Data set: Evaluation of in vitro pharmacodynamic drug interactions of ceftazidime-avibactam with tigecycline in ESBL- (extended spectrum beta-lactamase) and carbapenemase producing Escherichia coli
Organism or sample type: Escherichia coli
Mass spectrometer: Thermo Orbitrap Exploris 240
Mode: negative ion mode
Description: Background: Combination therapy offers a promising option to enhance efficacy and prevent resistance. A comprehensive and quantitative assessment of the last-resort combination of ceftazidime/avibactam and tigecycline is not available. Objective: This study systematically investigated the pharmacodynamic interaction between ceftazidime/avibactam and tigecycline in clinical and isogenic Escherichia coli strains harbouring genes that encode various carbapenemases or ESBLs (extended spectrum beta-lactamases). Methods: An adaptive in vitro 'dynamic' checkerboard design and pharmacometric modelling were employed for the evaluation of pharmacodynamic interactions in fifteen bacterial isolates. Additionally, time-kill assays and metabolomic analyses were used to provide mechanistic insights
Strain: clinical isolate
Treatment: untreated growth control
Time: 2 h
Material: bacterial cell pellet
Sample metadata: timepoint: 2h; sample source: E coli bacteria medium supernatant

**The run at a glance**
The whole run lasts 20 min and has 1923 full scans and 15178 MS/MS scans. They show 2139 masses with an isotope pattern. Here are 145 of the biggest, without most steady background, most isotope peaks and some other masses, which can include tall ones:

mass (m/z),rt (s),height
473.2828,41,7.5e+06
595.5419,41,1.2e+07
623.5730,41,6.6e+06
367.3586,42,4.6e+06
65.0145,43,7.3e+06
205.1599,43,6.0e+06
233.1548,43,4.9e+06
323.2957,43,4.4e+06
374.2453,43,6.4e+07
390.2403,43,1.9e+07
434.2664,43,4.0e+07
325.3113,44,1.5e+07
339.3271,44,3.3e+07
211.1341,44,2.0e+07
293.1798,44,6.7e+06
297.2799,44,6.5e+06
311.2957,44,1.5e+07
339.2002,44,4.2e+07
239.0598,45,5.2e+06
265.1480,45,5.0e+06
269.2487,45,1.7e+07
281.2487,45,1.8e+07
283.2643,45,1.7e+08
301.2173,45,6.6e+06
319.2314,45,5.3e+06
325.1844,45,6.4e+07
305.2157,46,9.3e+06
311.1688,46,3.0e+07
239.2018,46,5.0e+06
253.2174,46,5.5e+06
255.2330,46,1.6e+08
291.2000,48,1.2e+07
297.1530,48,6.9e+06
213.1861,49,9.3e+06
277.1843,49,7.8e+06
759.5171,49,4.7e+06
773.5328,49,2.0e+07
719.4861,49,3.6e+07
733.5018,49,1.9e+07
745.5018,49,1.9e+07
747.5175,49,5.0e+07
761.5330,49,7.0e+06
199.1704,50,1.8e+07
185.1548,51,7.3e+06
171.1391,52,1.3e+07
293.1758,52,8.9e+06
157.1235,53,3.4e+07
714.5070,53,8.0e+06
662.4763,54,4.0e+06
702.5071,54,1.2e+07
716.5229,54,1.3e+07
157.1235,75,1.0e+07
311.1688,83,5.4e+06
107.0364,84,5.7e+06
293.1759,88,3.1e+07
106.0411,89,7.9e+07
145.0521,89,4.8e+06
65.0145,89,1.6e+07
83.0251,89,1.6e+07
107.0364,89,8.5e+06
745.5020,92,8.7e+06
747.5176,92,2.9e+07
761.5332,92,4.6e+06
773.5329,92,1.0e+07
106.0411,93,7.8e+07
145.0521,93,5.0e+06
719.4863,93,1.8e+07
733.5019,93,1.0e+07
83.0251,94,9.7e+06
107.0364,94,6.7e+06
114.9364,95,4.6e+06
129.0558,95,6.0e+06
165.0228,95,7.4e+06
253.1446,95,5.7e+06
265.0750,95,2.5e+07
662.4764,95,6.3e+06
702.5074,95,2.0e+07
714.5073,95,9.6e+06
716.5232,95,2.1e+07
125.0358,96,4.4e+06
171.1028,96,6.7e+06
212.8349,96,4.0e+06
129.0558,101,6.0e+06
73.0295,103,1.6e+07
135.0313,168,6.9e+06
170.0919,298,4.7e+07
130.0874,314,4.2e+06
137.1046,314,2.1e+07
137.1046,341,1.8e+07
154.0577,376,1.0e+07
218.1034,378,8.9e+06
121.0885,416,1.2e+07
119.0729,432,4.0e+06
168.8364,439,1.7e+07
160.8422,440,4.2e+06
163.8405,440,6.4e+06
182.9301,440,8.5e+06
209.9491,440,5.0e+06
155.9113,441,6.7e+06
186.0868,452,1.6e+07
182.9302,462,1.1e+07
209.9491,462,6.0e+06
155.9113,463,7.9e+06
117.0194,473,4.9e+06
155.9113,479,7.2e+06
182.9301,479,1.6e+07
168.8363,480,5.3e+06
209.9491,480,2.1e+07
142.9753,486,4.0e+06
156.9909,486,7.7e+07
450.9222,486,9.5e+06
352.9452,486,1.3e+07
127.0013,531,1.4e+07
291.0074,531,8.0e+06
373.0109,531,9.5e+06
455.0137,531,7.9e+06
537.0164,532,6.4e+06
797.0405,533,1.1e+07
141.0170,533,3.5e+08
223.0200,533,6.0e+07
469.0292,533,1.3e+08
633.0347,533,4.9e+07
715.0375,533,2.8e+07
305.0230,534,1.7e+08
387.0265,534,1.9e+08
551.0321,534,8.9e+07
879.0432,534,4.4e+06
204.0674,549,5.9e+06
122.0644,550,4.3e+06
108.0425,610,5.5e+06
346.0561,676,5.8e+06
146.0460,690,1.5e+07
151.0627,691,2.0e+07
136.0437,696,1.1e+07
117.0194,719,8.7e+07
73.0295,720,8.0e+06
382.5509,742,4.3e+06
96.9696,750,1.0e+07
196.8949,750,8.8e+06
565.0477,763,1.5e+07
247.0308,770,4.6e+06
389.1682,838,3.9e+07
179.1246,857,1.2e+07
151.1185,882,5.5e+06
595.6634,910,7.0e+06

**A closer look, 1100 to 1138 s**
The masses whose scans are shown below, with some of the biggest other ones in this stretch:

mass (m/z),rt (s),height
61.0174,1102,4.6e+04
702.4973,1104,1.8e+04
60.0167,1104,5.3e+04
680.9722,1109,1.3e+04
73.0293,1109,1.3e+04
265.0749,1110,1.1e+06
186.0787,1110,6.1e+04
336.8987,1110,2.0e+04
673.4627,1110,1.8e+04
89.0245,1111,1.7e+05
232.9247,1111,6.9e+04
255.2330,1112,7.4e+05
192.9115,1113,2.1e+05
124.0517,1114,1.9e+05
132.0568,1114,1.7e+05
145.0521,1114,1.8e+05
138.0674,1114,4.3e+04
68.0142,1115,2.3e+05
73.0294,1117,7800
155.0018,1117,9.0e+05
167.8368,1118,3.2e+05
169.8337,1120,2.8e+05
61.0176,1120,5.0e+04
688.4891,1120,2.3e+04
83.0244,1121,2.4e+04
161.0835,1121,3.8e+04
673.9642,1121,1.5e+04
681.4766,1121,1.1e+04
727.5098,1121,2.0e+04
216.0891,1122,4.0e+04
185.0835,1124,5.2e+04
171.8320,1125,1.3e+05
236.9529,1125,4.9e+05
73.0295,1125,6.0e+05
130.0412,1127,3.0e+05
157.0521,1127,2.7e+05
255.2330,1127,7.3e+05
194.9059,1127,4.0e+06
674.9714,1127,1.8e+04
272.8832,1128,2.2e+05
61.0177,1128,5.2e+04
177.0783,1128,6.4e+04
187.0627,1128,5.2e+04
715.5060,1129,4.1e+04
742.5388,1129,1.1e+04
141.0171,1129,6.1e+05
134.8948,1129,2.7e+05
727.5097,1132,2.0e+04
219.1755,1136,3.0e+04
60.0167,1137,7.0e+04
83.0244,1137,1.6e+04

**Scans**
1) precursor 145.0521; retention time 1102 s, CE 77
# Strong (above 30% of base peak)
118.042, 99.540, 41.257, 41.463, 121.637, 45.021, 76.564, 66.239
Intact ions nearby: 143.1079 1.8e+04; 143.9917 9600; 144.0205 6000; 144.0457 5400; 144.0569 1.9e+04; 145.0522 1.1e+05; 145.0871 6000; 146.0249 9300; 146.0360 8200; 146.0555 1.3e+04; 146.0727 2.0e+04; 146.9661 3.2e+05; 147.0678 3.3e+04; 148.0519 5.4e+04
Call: The ion is C7H5N4-. A better scan would help confirm this. Much of the strong signal is not assigned to this ion.

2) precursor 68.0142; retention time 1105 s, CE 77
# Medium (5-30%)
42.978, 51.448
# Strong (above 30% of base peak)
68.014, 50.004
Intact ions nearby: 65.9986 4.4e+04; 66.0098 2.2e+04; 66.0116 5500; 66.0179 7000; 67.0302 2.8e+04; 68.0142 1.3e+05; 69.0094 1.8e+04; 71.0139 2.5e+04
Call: Ion C3H2NO-, likely [M-H]- of C3H3NO; structure open. (p = 0.92).
Assigned peaks:
- 68.014: precursor
- 50.004: C3N-

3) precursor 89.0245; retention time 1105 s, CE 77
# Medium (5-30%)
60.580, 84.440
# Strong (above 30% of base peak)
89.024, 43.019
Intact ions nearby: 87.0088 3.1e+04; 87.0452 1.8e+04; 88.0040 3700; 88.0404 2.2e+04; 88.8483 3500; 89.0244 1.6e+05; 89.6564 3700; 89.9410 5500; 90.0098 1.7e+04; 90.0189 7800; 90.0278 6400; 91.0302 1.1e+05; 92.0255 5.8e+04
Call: The ion is C3H5O3-. A better scan would help confirm this. (p = 0.98).
Assigned peaks:
- 89.024: precursor
- 43.019: C2H3O-

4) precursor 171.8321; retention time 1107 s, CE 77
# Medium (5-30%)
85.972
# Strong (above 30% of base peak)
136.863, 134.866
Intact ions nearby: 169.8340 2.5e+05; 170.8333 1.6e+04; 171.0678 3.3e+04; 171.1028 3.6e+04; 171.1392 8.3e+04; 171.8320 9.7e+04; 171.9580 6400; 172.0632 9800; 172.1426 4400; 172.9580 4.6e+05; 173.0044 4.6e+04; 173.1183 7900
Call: Reads as inorganic or metal-containing ion. A better scan would help confirm this. (p = 0.78)

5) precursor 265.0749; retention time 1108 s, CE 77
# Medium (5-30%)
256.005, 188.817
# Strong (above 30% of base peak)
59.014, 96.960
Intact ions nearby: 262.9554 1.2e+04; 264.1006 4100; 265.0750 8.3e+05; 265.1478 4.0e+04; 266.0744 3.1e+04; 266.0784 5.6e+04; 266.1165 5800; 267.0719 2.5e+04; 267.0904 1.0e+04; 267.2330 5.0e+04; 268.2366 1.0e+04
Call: Tentative composition C10H17O6S-. (p = 0.81).
Assigned peaks:
- 96.960: HO4S-
- 59.014: C2H3O2-

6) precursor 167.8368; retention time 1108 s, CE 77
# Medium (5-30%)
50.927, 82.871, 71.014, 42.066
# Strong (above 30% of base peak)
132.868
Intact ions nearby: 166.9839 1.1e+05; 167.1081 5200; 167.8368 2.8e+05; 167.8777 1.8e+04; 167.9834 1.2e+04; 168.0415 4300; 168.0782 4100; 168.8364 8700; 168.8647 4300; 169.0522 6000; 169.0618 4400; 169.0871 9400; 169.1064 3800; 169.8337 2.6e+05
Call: Reads as inorganic or metal-containing ion. (p = 0.65)

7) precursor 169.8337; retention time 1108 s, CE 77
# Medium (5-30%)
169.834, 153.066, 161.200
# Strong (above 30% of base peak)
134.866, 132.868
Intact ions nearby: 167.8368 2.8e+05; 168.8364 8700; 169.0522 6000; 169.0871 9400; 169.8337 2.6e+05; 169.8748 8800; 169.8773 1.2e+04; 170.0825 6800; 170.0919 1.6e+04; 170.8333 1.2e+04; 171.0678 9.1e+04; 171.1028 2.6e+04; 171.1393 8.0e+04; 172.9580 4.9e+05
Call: Reads as inorganic or metal-containing ion. (p = 0.80)

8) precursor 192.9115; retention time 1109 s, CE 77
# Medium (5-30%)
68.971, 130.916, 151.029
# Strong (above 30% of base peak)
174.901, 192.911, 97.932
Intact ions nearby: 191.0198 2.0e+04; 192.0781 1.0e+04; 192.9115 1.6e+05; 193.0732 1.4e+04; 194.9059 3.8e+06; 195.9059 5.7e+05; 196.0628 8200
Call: Reads as inorganic or metal-containing ion. A better scan would help confirm this. (p = 0.78)

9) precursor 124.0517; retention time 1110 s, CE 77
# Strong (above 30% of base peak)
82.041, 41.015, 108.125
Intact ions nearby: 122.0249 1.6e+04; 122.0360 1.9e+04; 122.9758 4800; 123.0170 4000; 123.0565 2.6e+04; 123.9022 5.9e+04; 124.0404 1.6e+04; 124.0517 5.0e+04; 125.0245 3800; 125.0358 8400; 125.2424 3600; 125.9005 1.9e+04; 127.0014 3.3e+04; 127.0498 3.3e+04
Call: Ion C5H6N3O-, likely [M-H]- of C5H7N3O; structure open. (p = 0.90) The spectrum may be mixed.
Assigned peaks:
- 82.041: C3H4N3-

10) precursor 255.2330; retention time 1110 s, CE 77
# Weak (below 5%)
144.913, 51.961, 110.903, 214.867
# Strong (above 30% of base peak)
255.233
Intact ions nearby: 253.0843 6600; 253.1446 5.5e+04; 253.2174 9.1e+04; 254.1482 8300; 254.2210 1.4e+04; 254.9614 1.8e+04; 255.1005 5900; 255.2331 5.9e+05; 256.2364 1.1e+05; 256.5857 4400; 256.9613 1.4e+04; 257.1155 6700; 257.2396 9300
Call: Tentative composition C16H31O2-.

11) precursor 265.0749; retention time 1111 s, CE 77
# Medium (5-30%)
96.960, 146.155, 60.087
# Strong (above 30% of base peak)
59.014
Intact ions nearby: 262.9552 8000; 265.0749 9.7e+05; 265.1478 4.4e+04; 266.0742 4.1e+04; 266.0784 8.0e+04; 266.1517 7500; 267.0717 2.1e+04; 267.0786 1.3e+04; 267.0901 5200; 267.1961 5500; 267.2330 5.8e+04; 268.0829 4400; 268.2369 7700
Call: Tentative composition C10H17O6S-. (p = 0.83).
Assigned peaks:
- 96.960: HO4S-
- 59.014: C2H3O2-

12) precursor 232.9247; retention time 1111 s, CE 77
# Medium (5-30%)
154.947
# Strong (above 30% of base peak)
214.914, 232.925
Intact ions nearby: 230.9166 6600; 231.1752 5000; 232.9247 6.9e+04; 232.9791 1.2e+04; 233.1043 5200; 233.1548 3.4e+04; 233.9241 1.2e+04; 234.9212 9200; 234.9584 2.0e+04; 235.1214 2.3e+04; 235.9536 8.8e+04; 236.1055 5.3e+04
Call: Reads as inorganic or metal-containing ion. A better scan would help confirm this. (p = 0.78)

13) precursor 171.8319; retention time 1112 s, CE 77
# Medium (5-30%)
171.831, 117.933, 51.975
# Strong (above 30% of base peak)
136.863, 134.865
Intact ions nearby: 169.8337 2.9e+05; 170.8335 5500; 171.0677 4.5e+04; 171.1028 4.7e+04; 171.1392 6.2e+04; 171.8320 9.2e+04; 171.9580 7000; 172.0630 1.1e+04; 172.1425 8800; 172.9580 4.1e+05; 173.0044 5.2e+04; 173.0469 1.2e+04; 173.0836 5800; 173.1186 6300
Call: Reads as inorganic or metal-containing ion. (p = 0.65)

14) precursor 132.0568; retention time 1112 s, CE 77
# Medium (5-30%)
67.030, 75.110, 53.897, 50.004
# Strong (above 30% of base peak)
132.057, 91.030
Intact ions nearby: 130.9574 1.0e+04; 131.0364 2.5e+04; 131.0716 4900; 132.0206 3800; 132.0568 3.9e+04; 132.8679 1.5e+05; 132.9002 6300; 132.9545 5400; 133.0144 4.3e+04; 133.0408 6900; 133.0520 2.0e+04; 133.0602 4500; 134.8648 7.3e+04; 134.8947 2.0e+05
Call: Ion C7H6N3-, likely [M-H]- of C7H7N3; structure open. (p = 0.88).
Structure candidates for C7H7N3 [M-H]-, most likely first:
- 6-amino-2-methylpyridine-3-carbonitrile, Cc1nc(N)ccc1C#N: 14%
- 1H-pyrrolo[1,2-a][1,3,5]triazepine, C1=Cn2cccc2NC=N1: 8%
- something else: 78%
Assigned peaks:
- 132.057: precursor
- 91.030: C5H3N2-
- 67.030: C3H3N2-
- 50.004: C3N-

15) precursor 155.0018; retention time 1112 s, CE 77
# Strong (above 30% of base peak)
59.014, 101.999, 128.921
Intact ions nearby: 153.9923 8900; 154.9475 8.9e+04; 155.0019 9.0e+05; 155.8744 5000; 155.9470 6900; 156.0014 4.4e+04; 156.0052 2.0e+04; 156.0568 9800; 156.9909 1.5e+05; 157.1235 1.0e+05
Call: Tentative composition C3H7O5S-. A better scan would help confirm this.

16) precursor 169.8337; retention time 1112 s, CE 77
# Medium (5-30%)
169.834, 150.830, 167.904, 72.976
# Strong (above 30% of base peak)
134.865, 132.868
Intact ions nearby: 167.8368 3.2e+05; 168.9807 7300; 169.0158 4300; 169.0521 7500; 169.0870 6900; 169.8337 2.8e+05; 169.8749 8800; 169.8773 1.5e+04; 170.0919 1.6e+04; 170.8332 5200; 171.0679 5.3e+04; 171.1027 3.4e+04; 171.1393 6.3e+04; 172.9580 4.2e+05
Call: Reads as inorganic or metal-containing ion. (p = 0.65)

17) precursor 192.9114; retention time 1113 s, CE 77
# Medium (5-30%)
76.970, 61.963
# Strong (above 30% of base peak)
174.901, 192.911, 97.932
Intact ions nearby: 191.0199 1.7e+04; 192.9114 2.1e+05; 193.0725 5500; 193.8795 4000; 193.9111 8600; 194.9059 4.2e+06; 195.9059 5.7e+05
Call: Reads as inorganic or metal-containing ion. A better scan would help confirm this. (p = 0.78)

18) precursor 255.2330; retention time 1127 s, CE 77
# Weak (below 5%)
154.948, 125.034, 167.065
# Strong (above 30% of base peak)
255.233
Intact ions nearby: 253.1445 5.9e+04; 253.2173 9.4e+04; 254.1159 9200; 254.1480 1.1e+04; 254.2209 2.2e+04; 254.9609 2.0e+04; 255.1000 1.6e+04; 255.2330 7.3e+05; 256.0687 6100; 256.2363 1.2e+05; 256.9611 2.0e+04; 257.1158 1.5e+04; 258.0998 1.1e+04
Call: The ion is C16H31O2-.

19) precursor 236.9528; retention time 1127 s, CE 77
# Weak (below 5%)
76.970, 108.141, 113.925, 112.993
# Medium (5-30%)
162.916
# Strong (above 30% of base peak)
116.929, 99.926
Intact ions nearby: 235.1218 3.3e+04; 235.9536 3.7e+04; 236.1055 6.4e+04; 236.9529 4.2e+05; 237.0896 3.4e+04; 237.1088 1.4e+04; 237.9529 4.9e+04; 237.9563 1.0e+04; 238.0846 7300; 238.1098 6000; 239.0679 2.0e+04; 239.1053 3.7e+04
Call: Reads as metal adduct ion. (p = 0.53)

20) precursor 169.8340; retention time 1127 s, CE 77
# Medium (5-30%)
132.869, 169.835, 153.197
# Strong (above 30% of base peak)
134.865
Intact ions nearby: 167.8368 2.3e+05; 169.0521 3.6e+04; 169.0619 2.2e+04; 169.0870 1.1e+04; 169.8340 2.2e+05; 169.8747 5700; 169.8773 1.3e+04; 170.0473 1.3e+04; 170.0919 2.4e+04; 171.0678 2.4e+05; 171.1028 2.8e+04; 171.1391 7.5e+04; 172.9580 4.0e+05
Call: Reads as inorganic or metal-containing ion. A better scan would help confirm this. (p = 0.78)

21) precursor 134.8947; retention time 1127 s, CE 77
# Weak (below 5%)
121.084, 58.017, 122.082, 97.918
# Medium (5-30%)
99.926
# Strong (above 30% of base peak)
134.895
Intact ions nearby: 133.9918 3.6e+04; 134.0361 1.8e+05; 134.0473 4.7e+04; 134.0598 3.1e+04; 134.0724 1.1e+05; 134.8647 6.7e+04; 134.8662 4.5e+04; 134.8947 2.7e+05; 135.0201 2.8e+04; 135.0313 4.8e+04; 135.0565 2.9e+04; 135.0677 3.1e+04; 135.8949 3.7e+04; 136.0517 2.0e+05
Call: Reads as inorganic or metal-containing ion. A better scan would help confirm this. (p = 0.78) The spectrum may be mixed.

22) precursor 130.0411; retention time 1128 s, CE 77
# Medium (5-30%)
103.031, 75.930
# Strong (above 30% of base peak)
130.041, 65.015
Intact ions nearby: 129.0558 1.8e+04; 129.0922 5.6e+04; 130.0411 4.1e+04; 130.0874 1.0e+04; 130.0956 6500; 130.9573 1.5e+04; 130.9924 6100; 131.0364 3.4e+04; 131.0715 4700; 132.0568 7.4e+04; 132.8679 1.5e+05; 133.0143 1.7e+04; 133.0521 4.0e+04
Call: Ion C7H4N3-, likely [M-H]- of C7H5N3; structure open. (p = 0.89).
Structure candidates for C7H5N3 [M-H]-, most likely first:
- 2,5,8-triazabicyclo[5.3.0]deca-1,3,4,6,9-pentaene, C1=CN=c2cc[nH]c2=CN=1: 7%
- pyrrolo[3,2-c]pyridin-2-imine, N=C1C=c2cnccc2=N1: 5%
- something else: 88%
Assigned peaks:
- 130.041: precursor
- 65.015: C3HN2-

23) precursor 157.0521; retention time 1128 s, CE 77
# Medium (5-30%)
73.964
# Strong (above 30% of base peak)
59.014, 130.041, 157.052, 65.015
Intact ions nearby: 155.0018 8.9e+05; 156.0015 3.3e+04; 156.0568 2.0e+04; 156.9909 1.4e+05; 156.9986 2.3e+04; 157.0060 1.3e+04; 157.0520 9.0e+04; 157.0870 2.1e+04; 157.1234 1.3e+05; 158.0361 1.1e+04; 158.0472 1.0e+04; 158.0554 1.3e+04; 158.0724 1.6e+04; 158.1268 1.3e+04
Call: Ion C8H5N4-, likely [M-H]- of C8H6N4; structure open. The spectrum may be mixed.

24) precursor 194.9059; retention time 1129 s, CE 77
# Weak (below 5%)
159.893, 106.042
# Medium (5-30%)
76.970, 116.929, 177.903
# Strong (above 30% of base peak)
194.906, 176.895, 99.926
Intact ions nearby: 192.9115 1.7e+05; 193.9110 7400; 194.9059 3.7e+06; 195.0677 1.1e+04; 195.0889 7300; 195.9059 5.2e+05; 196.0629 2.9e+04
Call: Reads as inorganic or metal-containing ion. (p = 0.80)

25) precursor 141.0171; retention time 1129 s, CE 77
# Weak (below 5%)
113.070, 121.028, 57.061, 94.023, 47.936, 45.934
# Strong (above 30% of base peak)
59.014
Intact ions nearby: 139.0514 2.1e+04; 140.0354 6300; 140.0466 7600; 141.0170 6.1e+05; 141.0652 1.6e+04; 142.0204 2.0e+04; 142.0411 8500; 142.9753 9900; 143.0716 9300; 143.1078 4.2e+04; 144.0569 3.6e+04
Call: Tentative composition C4H6NaO4-. Another ion of the same compound would help confirm this. (p = 0.75).
Assigned peaks:
- 59.014: C2H3O2-

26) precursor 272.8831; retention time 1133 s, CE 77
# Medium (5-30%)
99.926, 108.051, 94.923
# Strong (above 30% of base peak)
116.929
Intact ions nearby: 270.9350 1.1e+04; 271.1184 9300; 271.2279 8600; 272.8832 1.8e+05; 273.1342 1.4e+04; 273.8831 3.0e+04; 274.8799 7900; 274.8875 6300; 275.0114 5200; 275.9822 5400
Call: Reads as inorganic or metal-containing ion. A better scan would help confirm this. (p = 0.78)

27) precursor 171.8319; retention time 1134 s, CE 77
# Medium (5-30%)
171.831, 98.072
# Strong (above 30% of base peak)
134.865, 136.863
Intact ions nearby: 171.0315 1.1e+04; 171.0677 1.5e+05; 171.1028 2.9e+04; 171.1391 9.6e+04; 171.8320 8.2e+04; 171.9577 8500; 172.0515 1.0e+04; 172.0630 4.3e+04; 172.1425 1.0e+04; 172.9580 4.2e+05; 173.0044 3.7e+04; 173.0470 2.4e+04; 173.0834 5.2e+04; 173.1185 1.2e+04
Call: Reads as inorganic or metal-containing ion. A better scan would help confirm this. (p = 0.78)

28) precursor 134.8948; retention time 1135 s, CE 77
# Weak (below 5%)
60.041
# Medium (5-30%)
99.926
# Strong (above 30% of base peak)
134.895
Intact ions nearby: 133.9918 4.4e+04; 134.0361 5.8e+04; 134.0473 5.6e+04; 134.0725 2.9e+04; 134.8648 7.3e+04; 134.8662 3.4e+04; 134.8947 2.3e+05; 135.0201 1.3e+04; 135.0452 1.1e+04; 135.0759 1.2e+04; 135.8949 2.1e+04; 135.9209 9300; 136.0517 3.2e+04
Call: Reads as inorganic or metal-containing ion. A better scan would help confirm this. (p = 0.78)

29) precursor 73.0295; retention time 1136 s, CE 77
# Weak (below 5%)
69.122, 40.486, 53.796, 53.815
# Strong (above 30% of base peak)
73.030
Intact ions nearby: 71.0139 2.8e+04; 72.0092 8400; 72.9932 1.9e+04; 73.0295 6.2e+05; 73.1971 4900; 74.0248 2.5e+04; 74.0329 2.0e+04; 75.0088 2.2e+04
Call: The ion is C3H5O2-. A better scan would help confirm this.

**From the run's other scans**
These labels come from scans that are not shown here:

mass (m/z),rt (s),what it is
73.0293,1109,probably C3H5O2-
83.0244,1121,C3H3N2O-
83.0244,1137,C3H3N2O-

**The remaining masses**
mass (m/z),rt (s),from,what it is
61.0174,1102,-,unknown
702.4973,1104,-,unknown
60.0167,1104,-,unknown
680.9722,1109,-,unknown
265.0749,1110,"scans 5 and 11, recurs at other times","tentatively C10H17O6S- (perhaps background, or a peak's tail)"
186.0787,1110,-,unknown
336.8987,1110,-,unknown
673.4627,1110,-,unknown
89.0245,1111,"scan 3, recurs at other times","probably C3H5O3- (perhaps background, or a peak's tail)"
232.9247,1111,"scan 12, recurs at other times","probably an inorganic or metal-containing ion (perhaps background, or a peak's tail)"
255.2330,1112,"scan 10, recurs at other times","tentatively C16H31O2- (perhaps background, or a peak's tail)"
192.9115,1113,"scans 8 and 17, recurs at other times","probably an inorganic or metal-containing ion (perhaps background, or a peak's tail)"
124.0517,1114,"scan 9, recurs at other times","probably C5H7N3O [M-H]- (the spectrum may be mixed) (perhaps background, or a peak's tail)"
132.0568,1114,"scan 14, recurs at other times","probably C7H7N3 [M-H]- (perhaps background, or a peak's tail)"
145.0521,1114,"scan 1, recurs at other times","probably C7H5N4- (the spectrum may be mixed) (perhaps background, or a peak's tail)"
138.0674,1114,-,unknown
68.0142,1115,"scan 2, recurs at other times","probably C3H3NO [M-H]- (perhaps background, or a peak's tail)"
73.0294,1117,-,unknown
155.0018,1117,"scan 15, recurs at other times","tentatively C3H7O5S- (perhaps background, or a peak's tail)"
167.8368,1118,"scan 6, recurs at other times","probably an inorganic or metal-containing ion (perhaps background, or a peak's tail)"
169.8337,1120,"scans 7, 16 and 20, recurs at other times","probably an inorganic or metal-containing ion (perhaps background, or a peak's tail)"
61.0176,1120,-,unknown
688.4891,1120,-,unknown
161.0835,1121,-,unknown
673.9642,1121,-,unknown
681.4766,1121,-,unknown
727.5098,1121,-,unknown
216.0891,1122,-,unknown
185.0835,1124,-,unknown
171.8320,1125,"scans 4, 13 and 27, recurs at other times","probably an inorganic or metal-containing ion (perhaps background, or a peak's tail)"
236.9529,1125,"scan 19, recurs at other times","probably a metal adduct ion (perhaps background, or a peak's tail)"
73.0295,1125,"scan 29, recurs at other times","probably C3H5O2- (perhaps background, or a peak's tail)"
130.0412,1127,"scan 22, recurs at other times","probably C7H5N3 [M-H]- (perhaps background, or a peak's tail)"
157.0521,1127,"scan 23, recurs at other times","probably C8H6N4 [M-H]- (the spectrum may be mixed) (perhaps background, or a peak's tail)"
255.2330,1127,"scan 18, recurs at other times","probably C16H31O2- (perhaps background, or a peak's tail)"
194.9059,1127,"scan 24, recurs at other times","probably an inorganic or metal-containing ion (perhaps background, or a peak's tail)"
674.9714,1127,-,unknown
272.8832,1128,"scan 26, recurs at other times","probably an inorganic or metal-containing ion (perhaps background, or a peak's tail)"
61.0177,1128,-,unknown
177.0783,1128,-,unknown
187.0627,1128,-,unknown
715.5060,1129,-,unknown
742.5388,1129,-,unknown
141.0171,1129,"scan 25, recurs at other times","tentatively C4H6NaO4- (perhaps background, or a peak's tail)"
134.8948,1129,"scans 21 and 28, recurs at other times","probably an inorganic or metal-containing ion (perhaps background, or a peak's tail)"
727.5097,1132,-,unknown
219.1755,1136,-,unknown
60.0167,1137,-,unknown